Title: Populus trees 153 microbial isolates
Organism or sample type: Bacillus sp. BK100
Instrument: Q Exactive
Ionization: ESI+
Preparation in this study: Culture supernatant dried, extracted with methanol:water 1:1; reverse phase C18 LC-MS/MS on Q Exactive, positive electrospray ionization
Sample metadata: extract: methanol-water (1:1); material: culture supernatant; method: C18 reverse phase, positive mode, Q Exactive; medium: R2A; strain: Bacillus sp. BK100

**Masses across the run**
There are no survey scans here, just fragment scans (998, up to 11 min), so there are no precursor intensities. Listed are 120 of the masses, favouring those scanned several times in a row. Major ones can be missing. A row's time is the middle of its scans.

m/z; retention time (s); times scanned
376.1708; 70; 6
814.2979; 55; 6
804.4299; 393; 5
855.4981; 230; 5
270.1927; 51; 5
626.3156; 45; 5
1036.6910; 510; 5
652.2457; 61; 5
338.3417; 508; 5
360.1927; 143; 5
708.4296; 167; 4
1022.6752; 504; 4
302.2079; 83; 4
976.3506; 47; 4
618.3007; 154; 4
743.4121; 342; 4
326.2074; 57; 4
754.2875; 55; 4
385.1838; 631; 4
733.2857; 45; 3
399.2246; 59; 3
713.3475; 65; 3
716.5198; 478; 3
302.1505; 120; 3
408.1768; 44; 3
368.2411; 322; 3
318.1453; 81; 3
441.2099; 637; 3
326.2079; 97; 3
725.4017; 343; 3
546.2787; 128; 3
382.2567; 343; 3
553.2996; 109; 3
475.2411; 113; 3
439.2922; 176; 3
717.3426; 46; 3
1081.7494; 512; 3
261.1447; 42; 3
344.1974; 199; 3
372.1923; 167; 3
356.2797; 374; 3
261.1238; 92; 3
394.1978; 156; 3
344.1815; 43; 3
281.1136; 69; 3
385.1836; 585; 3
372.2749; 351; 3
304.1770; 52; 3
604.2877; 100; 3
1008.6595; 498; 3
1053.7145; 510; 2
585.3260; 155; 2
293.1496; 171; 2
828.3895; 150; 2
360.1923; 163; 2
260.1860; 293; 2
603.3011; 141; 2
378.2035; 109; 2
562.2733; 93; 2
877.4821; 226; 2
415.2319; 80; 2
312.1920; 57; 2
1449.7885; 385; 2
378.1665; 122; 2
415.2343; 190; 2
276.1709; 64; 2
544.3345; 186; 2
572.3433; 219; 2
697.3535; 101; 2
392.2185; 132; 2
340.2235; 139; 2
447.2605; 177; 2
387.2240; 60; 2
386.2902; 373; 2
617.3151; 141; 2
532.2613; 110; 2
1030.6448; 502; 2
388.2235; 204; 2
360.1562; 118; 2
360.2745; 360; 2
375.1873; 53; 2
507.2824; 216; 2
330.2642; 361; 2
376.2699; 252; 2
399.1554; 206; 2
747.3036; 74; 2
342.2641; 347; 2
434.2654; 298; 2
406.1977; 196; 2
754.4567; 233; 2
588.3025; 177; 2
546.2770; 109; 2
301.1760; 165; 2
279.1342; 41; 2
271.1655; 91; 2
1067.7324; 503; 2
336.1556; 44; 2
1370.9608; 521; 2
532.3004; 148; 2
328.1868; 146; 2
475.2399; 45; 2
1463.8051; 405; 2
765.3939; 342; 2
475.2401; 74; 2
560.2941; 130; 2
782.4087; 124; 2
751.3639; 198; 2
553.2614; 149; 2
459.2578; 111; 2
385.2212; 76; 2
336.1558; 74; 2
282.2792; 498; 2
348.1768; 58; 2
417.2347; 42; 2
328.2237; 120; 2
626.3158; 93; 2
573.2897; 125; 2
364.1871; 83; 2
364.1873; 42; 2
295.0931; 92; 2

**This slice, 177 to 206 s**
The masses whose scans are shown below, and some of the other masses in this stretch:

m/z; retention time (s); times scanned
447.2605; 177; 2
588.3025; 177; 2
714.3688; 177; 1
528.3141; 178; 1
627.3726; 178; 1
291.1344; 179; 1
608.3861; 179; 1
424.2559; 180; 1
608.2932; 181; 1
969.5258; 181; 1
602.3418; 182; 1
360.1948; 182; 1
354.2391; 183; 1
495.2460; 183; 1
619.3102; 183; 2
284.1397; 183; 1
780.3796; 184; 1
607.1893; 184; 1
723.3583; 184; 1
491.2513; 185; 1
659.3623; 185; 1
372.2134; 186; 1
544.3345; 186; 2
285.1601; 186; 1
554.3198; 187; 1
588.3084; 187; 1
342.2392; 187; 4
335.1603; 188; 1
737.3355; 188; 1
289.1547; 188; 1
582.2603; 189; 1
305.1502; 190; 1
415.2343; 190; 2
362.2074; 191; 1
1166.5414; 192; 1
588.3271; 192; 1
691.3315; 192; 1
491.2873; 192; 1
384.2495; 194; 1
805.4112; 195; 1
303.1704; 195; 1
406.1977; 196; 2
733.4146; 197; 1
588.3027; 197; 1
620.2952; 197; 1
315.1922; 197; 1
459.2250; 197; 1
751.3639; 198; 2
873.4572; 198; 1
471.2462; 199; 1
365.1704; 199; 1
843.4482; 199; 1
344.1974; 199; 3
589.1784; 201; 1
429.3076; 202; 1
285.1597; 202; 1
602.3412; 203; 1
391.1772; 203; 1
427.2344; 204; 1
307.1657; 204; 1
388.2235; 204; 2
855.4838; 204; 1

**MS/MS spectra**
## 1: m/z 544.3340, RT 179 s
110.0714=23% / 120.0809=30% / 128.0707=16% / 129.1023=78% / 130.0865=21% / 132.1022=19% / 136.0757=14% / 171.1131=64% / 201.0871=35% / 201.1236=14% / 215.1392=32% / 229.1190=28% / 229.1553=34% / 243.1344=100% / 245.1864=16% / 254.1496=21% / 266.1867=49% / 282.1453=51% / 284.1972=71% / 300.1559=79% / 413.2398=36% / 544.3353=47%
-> Ion C25H46N5O8+, likely [M+H]+ of C25H45N5O8; structure open. Confidence 0.95.
Peak assignments:
110.0714 = C5H8N3+
128.0707 = C6H10NO2+
130.0865 = C6H12NO2+
132.1022 = C6H14NO2+
136.0757 = C8H10NO+
171.1131 = C8H15N2O2+
201.0871 = C8H13N2O4+
201.1236 = C9H17N2O3+
215.1392 = C10H19N2O3+
229.1190 = C10H17N2O4+
229.1553 = C11H21N2O3+
243.1344 = C11H19N2O4+
245.1864 = C12H25N2O3+
254.1496 = C12H20N3O3+
266.1867 = C14H24N3O2+
282.1453 = C13H20N3O4+
284.1972 = C14H26N3O3+
300.1559 = C13H22N3O5+
413.2398 = C19H33N4O6+
544.3353 = C25H46N5O8+ (precursor)

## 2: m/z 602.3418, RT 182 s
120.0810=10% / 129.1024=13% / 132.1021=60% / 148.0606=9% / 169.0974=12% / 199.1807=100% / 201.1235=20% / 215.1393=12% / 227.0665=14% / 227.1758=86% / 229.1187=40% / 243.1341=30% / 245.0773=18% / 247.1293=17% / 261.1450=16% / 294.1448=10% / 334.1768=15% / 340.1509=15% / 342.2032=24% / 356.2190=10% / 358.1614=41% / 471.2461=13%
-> Small ions: 169.0974 C8H13N2O2+, 148.0606 C5H10NO4+, 132.1021 C6H14NO2+. Ranked ion formulas (unconfirmed): C30H49N3NaO8+, score 0.11.

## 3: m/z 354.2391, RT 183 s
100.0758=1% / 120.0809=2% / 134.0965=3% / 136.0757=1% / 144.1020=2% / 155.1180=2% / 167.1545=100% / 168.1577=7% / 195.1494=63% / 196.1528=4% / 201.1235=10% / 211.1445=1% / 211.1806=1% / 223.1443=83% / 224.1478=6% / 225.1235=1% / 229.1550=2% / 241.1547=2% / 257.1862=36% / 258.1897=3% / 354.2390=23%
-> Ion C18H32N3O4+, likely [M+H]+ of C18H31N3O4; structure open. Confidence 0.92. Class: Carboxylic acids and derivatives.
Peak assignments:
167.1545 = C10H19N2+
195.1494 = C11H19N2O+
201.1235 = C9H17N2O3+
223.1443 = C12H19N2O2+
257.1862 = C13H25N2O3+
354.2390 = C18H32N3O4+ (precursor)

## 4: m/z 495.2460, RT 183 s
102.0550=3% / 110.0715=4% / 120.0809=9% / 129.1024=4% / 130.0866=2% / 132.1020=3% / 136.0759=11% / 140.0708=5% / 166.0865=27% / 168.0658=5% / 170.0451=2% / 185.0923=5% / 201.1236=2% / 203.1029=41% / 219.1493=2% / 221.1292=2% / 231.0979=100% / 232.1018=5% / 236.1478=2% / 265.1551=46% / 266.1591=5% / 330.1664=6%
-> Ion C23H35N4O8+, likely [M+H]+ of C23H34N4O8; structure open. Confidence 0.98.
Peak assignments:
136.0759 = C8H10NO+
140.0708 = C7H10NO2+
166.0865 = C9H12NO2+
168.0658 = C8H10NO3+
185.0923 = C8H13N2O3+
203.1029 = C8H15N2O4+
231.0979 = C9H15N2O5+
265.1551 = C14H21N2O3+
330.1664 = C14H24N3O6+
Candidates for C23H34N4O8 [M+H]+, with the chance of each:
0.17 CC(C)C(NC(=O)C(CCC(=O)O)NC(=O)C(N)C(C)O)C(=O)NC(Cc1ccccc1)C(=O)O (in silico)
0.83 something else

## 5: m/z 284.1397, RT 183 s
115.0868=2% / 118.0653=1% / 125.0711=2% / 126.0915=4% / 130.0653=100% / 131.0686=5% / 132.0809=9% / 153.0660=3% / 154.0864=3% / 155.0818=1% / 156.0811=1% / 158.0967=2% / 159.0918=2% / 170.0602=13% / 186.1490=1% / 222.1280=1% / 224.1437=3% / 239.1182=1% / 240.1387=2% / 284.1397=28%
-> Putatively cyclo(L-Trp-L-Pro) (C16H17N3O2, [M+H]+): C1CCC2C(=O)NC(Cc3c[nH]c4ccccc34)C(=O)N12. Class: Organic acids and derivatives > Carboxylic acids and derivatives.
Peak assignments:
115.0868 = C5H11N2O+
118.0653 = C8H8N+ from *c1c[nH]c2ccccc12
125.0711 = C6H9N2O+
130.0653 = C9H8N+ indolylmethyl (quinolinium)
132.0809 = C9H10N+ from *Cc1c[nH]c2ccccc12
153.0660 = C7H9N2O2+ from *C1NC(=O)C2CCCN2C1=O
155.0818 = C7H11N2O2+ from *C1NC(=O)C2CCCN2C1=O
159.0918 = C10H11N2+ tryptophan immonium
170.0602 = C11H8NO+
239.1182 = C15H15N2O+
284.1397 = C16H18N3O2+ (precursor)

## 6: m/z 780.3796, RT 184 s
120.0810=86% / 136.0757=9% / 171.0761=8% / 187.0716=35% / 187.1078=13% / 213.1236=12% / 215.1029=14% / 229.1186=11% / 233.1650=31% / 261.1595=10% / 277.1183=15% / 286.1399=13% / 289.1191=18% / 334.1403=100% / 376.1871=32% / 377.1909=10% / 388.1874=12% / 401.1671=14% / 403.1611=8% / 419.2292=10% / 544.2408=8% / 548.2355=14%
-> Small ions: 171.0761 C7H11N2O3+, 136.0757 C8H10NO+.

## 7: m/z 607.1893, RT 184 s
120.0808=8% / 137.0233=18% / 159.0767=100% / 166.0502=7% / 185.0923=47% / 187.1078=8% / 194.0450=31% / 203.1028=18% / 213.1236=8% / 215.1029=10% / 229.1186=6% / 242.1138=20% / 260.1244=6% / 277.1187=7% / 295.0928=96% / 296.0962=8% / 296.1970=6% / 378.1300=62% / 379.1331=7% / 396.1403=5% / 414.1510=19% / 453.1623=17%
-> Ion C26H31N4O13+, likely [M+H]+ of C26H30N4O13; structure open. Confidence 0.96. Class: Peptidomimetics.
Peak assignments:
137.0233 = C7H5O3+
159.0767 = C6H11N2O3+
166.0502 = C8H8NO3+
185.0923 = C8H13N2O3+
187.1078 = C8H15N2O3+
194.0450 = C9H8NO4+
203.1028 = C8H15N2O4+
213.1236 = C10H17N2O3+
215.1029 = C9H15N2O4+
229.1186 = C10H17N2O4+
242.1138 = C10H16N3O4+
260.1244 = C10H18N3O5+
277.1187 = C14H17N2O4+
295.0928 = C13H15N2O6+
378.1300 = C17H20N3O7+
396.1403 = C17H22N3O8+
414.1510 = C17H24N3O9+
Candidates for C26H30N4O13 [M+H]+, with the chance of each:
0.44 Bacillibactin C, CC(O)C(NC(=O)CNC(=O)c1cccc(O)c1O)C(=O)OC(C)C(NC(=O)CNC(=O)c1cccc(O)c1O)C(=O)O
0.56 something else

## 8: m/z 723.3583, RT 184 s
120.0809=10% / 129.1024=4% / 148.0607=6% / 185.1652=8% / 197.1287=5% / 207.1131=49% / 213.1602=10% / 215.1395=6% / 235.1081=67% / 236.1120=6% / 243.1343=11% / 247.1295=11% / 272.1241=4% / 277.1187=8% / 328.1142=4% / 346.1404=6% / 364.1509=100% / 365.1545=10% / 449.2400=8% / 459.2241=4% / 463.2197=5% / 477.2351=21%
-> Small ions: 148.0607 C5H10NO4+.

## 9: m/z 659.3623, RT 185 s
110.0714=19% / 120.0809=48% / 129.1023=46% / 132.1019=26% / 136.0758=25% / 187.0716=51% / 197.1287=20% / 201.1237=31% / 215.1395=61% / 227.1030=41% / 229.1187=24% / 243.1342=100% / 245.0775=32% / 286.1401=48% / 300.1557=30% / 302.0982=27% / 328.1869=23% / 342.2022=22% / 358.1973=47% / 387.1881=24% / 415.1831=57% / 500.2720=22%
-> Ion formula probably C29H51N6O11+. Confidence 0.58.
Peak assignments:
110.0714 = C5H8N3+
132.1019 = C6H14NO2+
136.0758 = C8H10NO+
187.0716 = C7H11N2O4+
197.1287 = C10H17N2O2+
201.1237 = C9H17N2O3+
215.1395 = C10H19N2O3+
227.1030 = C10H15N2O4+
229.1187 = C10H17N2O4+
243.1342 = C11H19N2O4+
286.1401 = C12H20N3O5+
300.1557 = C13H22N3O5+
302.0982 = C11H16N3O7+
328.1869 = C15H26N3O5+
342.2022 = C16H28N3O5+
358.1973 = C16H28N3O6+
387.1881 = C16H27N4O7+
415.1831 = C17H27N4O8+
500.2720 = C22H38N5O8+

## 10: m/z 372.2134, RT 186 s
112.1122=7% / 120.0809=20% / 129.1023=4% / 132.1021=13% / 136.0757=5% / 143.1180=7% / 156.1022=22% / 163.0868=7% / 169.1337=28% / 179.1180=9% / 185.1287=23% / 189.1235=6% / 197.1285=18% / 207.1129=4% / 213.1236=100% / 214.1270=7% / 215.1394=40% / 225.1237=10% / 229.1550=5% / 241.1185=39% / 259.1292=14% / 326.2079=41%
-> Ion C17H30N3O6+, likely [M+H]+ of C17H29N3O6; structure open. Confidence 0.95. Class: Carboxylic acids and derivatives.
Peak assignments:
112.1122 = C7H14N+
132.1021 = C6H14NO2+
136.0757 = C8H10NO+
143.1180 = C7H15N2O+
156.1022 = C8H14NO2+
163.0868 = C9H11N2O+
169.1337 = C9H17N2O+
179.1180 = C10H15N2O+
185.1287 = C9H17N2O2+
189.1235 = C8H17N2O3+
197.1285 = C10H17N2O2+
207.1129 = C11H15N2O2+
213.1236 = C10H17N2O3+
215.1394 = C10H19N2O3+
225.1237 = C11H17N2O3+
229.1550 = C11H21N2O3+
241.1185 = C11H17N2O4+
259.1292 = C11H19N2O5+
326.2079 = C16H28N3O4+

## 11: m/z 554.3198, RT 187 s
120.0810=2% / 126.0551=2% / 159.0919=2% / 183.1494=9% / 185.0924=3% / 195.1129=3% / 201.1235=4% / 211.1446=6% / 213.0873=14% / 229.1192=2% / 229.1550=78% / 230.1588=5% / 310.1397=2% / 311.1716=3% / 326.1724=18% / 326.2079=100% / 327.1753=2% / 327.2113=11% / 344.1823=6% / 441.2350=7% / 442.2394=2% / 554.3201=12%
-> Ion C26H44N5O8+, likely [M+H]+ of C26H43N5O8; structure open. Confidence 0.89. Class: Polypeptides.
Peak assignments:
183.1494 = C10H19N2O+
201.1235 = C9H17N2O3+
211.1446 = C11H19N2O2+
213.0873 = C9H13N2O4+
229.1550 = C11H21N2O3+
326.1724 = C15H24N3O5+
326.2079 = C16H28N3O4+
344.1823 = C15H26N3O6+
441.2350 = C20H33N4O7+
554.3201 = C26H44N5O8+ (precursor)
Candidates for C26H43N5O8 [M+H]+, with the chance of each:
0.08 CCC(C)C(NC(=O)C1CCCN1C(=O)C1CCCN1C(=O)C(NC(=O)C(N)CC(=O)O)C(C)CC)C(=O)O (in silico)
0.03 CCC(C)C(NC(=O)C(N)CC(=O)O)C(=O)N1CCCC1C(=O)N1CCCC1C(=O)NC(CC(C)C)C(=O)O (in silico)
0.89 something else

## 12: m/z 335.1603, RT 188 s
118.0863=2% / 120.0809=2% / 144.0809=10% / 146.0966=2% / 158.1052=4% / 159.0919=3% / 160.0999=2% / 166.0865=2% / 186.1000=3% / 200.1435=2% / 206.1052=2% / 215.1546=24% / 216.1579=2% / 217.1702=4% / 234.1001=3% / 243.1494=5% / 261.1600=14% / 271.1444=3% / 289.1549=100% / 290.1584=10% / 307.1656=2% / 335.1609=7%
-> Ion C17H23N2O5+, likely [M+H]+ of C17H22N2O5; structure open. Confidence 0.93. Class: Carboxylic acids and derivatives.
Peak assignments:
144.0809 = C10H10N+
215.1546 = C14H19N2+
217.1702 = C14H21N2+
243.1494 = C15H19N2O+
261.1600 = C15H21N2O2+
289.1549 = C16H21N2O3+
335.1609 = C17H23N2O5+ (precursor)

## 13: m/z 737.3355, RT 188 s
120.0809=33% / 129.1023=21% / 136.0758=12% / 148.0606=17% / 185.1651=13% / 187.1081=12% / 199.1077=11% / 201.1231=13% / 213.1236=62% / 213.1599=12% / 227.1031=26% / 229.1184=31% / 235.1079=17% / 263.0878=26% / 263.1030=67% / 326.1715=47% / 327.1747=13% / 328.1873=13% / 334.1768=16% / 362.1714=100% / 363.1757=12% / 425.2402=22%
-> Small ions: 148.0606 C5H10NO4+, 136.0758 C8H10NO+.

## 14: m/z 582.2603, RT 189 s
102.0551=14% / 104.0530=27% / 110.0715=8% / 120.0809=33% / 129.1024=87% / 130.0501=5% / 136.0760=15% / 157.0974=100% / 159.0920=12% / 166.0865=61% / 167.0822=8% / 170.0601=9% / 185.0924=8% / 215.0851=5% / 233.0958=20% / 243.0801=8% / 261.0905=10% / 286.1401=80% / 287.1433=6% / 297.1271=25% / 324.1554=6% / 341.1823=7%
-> Ion C26H40N5O8S+, likely [M+H]+ of C26H39N5O8S; structure open. Confidence 0.99. Class: Carboxylic acids and derivatives.
Peak assignments:
102.0551 = C4H8NO2+
104.0530 = C4H10NS+
110.0715 = C5H8N3+
130.0501 = C5H8NO3+
136.0760 = C8H10NO+
157.0974 = C7H13N2O2+
159.0920 = C10H11N2+
166.0865 = C9H12NO2+
167.0822 = C8H11N2O2+
185.0924 = C8H13N2O3+
286.1401 = C12H20N3O5+
324.1554 = C15H22N3O5+
341.1823 = C15H25N4O5+
Candidates for C26H39N5O8S [M+H]+, with the chance of each:
0.16 CSCCC(NC(=O)C(CCC(=O)O)NC(=O)C(NC(=O)CN)C(C)C)C(=O)NC(Cc1ccccc1)C(=O)O (in silico)
0.84 something else

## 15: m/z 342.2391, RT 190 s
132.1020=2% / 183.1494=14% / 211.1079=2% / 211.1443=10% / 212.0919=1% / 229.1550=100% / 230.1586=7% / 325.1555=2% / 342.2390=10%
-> [M+H]+ of C17H31N3O4: diprotin A, CCC(C)C(N)C(=O)N1CCCC1C(=O)NC(C(=O)O)C(C)CC, or an isomer much like it. Confidence 0.98. Class: Carboxylic acids and derivatives.
Peak assignments:
183.1494 = C10H19N2O+
211.1443 = C11H19N2O2+
229.1550 = C11H21N2O3+
342.2390 = C17H32N3O4+ (precursor)
Candidates for C17H31N3O4 [M+H]+, with the chance of each:
0.20 diprotin A, CCC(C)C(N)C(=O)N1CCCC1C(=O)NC(C(=O)O)C(C)CC
0.07 Leu-Pro-Ile, CCC(C)C(NC(=O)C1CCCN1C(=O)C(N)CC(C)C)C(=O)O
0.06 Ile-Pro-Leu, CCC(C)C(N)C(=O)N1CCCC1C(=O)NC(CC(C)C)C(=O)O
0.05 Leu-Pro-Leu, CC(C)CC(N)C(=O)N1CCCC1C(=O)NC(CC(C)C)C(=O)O
0.62 something else

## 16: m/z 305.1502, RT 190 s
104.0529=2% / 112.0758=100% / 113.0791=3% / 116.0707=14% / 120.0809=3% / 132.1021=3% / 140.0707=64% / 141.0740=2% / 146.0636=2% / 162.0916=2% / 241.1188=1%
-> Ion C16H21N2O4+, likely [M+H]+ of C16H20N2O4; structure open. Confidence 0.97. Class: Carboxylic acids and derivatives.
Peak assignments:
112.0758 = C6H10NO+
116.0707 = C5H10NO2+
140.0707 = C7H10NO2+
Candidates for C16H20N2O4 [M+H]+, with the chance of each:
0.28 CC(=O)N1CCCC1C(=O)NC(Cc1ccccc1)C(=O)O
0.06 CC(=O)NC(Cc1ccccc1)C(=O)N1CCCC1C(=O)O
0.66 something else

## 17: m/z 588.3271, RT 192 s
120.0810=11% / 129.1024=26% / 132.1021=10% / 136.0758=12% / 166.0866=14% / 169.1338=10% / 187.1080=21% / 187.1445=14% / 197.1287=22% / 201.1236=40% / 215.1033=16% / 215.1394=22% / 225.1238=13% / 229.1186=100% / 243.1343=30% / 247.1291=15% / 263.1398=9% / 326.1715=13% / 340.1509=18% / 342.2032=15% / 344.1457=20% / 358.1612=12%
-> Small ions: 169.1338 C9H17N2O+, 166.0866 C9H12NO2+, 136.0758 C8H10NO+, 132.1021 C6H14NO2+.

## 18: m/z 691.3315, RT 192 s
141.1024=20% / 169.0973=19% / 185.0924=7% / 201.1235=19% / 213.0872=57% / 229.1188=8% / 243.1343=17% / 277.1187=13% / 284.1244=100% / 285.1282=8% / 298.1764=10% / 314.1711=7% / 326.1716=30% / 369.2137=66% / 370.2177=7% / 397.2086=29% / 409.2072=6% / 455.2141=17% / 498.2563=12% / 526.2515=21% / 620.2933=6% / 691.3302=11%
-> Small ions: 169.0973 C8H13N2O2+, 141.1024 C7H13N2O+.

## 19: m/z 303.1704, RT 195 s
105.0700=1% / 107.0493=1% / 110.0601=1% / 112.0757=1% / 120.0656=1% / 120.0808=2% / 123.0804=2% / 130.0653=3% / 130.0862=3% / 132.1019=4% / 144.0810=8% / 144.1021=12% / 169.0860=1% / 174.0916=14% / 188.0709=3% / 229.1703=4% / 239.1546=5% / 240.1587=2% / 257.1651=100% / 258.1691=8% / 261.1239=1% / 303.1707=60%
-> Ion C17H23N2O3+, likely [M+H]+ of C17H22N2O3; structure open. Confidence 0.93.
Peak assignments:
144.0810 = C10H10N+
144.1021 = C7H14NO2+
174.0916 = C11H12NO+
239.1546 = C16H19N2+
257.1651 = C16H21N2O+
303.1707 = C17H23N2O3+ (precursor)

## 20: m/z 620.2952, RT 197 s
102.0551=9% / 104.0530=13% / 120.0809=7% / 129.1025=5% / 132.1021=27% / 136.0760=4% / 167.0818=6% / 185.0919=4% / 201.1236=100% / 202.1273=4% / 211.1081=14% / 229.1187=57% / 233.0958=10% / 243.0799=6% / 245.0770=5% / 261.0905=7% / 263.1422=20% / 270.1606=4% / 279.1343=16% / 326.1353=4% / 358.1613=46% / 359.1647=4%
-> Small ions: 167.0818 C8H11N2O2+, 132.1021 C6H14NO2+, 102.0551 C4H8NO2+. Ranked ion formulas (unconfirmed): C32H43N3NaO8+, score 0.15.

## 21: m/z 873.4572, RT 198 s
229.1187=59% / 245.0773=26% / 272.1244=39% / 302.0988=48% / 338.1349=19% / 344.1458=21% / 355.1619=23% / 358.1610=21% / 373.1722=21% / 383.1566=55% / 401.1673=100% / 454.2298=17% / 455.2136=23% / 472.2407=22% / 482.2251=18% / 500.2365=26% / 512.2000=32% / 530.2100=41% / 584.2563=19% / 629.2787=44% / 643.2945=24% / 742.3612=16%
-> Ion C38H65N8O15+, likely [M+H]+ of C38H64N8O15; structure open. Confidence 0.95.
Peak assignments:
229.1187 = C10H17N2O4+
245.0773 = C9H13N2O6+
272.1244 = C11H18N3O5+
302.0988 = C11H16N3O7+
338.1349 = C15H20N3O6+
344.1458 = C14H22N3O7+
358.1610 = C15H24N3O7+
373.1722 = C15H25N4O7+
500.2365 = C21H34N5O9+
512.2000 = C21H30N5O10+
629.2787 = C26H41N6O12+
643.2945 = C27H43N6O12+
742.3612 = C32H52N7O13+

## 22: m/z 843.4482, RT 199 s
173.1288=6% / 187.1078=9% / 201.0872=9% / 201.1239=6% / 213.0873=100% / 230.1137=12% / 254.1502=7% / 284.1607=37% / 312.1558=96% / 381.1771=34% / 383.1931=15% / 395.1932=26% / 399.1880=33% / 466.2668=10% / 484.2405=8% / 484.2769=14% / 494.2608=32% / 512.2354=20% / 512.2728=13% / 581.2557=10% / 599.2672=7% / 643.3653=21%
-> Small ions: 173.1288 C8H17N2O2+.

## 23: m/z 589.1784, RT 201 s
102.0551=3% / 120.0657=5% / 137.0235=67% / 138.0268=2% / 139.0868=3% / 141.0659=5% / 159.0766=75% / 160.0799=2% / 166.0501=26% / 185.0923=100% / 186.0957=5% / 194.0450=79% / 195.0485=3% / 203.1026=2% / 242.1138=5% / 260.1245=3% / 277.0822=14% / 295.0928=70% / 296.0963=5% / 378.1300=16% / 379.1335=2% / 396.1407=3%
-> Ion formula probably C26H29N4O12+. Confidence 0.79.
Peak assignments:
137.0235 = C7H5O3+
141.0659 = C6H9N2O2+
159.0766 = C6H11N2O3+
166.0501 = C8H8NO3+
185.0923 = C8H13N2O3+
194.0450 = C9H8NO4+
242.1138 = C10H16N3O4+
277.0822 = C13H13N2O5+
295.0928 = C13H15N2O6+
378.1300 = C17H20N3O7+

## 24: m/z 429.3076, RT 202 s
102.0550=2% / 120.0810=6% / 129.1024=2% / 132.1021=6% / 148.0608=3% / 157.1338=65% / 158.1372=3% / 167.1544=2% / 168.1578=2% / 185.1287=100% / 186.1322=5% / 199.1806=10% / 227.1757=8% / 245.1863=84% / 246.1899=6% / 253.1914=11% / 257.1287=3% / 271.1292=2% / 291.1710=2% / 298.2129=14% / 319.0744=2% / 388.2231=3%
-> Ion C21H41N4O5+, likely [M+H]+ of C21H40N4O5; structure open. Confidence 0.97. Class: Polypeptides.
Peak assignments:
132.1021 = C6H14NO2+
157.1338 = C8H17N2O+
185.1287 = C9H17N2O2+
199.1806 = C11H23N2O+
227.1757 = C12H23N2O2+
245.1863 = C12H25N2O3+
253.1914 = C14H25N2O2+
298.2129 = C15H28N3O3+

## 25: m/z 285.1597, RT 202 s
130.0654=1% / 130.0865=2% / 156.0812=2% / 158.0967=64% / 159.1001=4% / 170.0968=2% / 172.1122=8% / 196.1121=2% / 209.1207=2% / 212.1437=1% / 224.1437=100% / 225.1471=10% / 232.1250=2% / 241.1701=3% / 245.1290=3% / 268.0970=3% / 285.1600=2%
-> Ion C17H21N2O2+, likely [M+H]+ of C17H20N2O2; structure open. Confidence 0.81. Class: Indoles and derivatives.
Peak assignments:
158.0967 = C11H12N+
172.1122 = C12H14N+
224.1437 = C16H18N+
285.1600 = C17H21N2O2+ (precursor)
Candidates for C17H20N2O2 [M+H]+, with the chance of each:
0.18 Cc1ccc2[nH]c3c(c2c1)CCN1C(=O)OC(C)(C)C31C
0.11 Cc1[nH]c2cccc3c2c1CCN1C(=O)OC(C)(C)C31C
0.71 something else

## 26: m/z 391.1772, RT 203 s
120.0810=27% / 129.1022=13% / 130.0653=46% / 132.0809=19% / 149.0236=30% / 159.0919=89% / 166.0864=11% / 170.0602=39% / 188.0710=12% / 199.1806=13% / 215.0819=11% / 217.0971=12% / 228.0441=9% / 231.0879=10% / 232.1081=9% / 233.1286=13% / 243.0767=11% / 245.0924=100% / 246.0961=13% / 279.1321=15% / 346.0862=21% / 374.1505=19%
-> Level 3: C22H22N4O3 | [M+H]+ | H-trp-trp-oh or isomer | c12ccccc1c(CC(NC(=O)C(N)Cc1c[nH]c3ccccc13)C(=O)O)c[nH]2. Class: Carboxylic acids and derivatives.
Peak assignments:
130.0653 = C9H8N+
132.0809 = C9H10N+
149.0236 = C8H5O3+
159.0919 = C10H11N2+
170.0602 = C11H8NO+
188.0710 = C11H10NO2+
215.0819 = C12H11N2O2+
217.0971 = C12H13N2O2+
243.0767 = C13H11N2O3+
245.0924 = C13H13N2O3+
374.1505 = C22H20N3O3+

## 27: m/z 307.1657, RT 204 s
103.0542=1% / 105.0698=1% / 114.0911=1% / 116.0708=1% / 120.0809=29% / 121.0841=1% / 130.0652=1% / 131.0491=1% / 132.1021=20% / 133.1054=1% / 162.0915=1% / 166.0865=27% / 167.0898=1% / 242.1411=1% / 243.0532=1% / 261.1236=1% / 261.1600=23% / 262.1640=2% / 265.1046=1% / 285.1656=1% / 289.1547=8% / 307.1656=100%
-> Ion C16H23N2O4+, likely [M+H]+ of C16H22N2O4; structure open. Confidence 0.91. Class: Carboxylic acids and derivatives.
Peak assignments:
103.0542 = C8H7+
130.0652 = C9H8N+
131.0491 = C9H7O+
132.1021 = C6H14NO2+
166.0865 = C9H12NO2+
261.1600 = C15H21N2O2+
289.1547 = C16H21N2O3+
307.1656 = C16H23N2O4+ (precursor)

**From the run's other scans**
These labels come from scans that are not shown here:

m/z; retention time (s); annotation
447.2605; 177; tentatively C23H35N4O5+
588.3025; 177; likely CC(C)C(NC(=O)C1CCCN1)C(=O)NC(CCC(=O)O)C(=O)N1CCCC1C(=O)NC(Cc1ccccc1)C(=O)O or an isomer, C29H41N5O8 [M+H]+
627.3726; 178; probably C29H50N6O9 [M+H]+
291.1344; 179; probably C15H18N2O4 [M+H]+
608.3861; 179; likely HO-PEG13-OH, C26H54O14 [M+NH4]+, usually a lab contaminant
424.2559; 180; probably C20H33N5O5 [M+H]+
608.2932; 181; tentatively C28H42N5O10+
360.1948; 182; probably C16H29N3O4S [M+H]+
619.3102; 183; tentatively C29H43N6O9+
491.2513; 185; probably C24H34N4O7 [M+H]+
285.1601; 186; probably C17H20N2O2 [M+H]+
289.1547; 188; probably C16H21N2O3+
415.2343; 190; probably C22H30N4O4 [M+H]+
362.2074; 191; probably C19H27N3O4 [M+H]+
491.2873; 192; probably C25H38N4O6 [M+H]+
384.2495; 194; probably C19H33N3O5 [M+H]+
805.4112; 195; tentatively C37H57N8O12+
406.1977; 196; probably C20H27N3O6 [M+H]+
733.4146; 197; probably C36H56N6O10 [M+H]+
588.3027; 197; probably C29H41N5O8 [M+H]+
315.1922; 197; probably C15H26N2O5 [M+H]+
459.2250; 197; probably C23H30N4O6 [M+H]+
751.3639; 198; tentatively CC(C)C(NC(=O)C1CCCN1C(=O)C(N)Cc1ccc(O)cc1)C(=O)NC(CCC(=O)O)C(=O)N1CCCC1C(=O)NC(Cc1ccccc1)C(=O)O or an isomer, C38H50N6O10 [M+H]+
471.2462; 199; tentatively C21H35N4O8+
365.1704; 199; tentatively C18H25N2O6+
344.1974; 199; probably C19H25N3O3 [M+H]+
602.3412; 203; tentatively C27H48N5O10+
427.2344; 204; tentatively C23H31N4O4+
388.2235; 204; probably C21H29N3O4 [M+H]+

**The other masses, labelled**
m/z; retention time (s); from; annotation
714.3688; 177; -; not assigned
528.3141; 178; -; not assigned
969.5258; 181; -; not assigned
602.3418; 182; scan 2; not assigned
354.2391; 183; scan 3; probably C18H31N3O4 [M+H]+
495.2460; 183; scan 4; probably C23H34N4O8 [M+H]+
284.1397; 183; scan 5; putatively cyclo(L-Trp-L-Pro), C16H17N3O2 [M+H]+
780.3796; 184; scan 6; not assigned
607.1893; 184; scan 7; probably C26H30N4O13 [M+H]+
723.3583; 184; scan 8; not assigned
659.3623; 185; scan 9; tentatively C29H51N6O11+
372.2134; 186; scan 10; probably C17H29N3O6 [M+H]+
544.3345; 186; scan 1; probably C25H45N5O8 [M+H]+
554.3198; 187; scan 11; probably C26H43N5O8 [M+H]+
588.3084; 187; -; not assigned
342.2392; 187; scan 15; diprotin A or an isomer, C17H31N3O4 [M+H]+
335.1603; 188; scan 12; probably C17H22N2O5 [M+H]+
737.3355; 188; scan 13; not assigned
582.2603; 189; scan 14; probably C26H39N5O8S [M+H]+
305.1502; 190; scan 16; probably C16H20N2O4 [M+H]+
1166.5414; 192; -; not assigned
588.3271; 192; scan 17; not assigned
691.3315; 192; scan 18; not assigned
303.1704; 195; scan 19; probably C17H22N2O3 [M+H]+
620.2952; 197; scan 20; not assigned
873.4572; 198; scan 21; probably C38H64N8O15 [M+H]+
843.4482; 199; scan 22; not assigned
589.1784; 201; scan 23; tentatively C26H29N4O12+
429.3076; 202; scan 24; probably C21H40N4O5 [M+H]+
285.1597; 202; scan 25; probably C17H20N2O2 [M+H]+
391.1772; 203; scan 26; tentatively H-trp-trp-oh or an isomer, C22H22N4O3 [M+H]+
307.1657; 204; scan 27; probably C16H22N2O4 [M+H]+
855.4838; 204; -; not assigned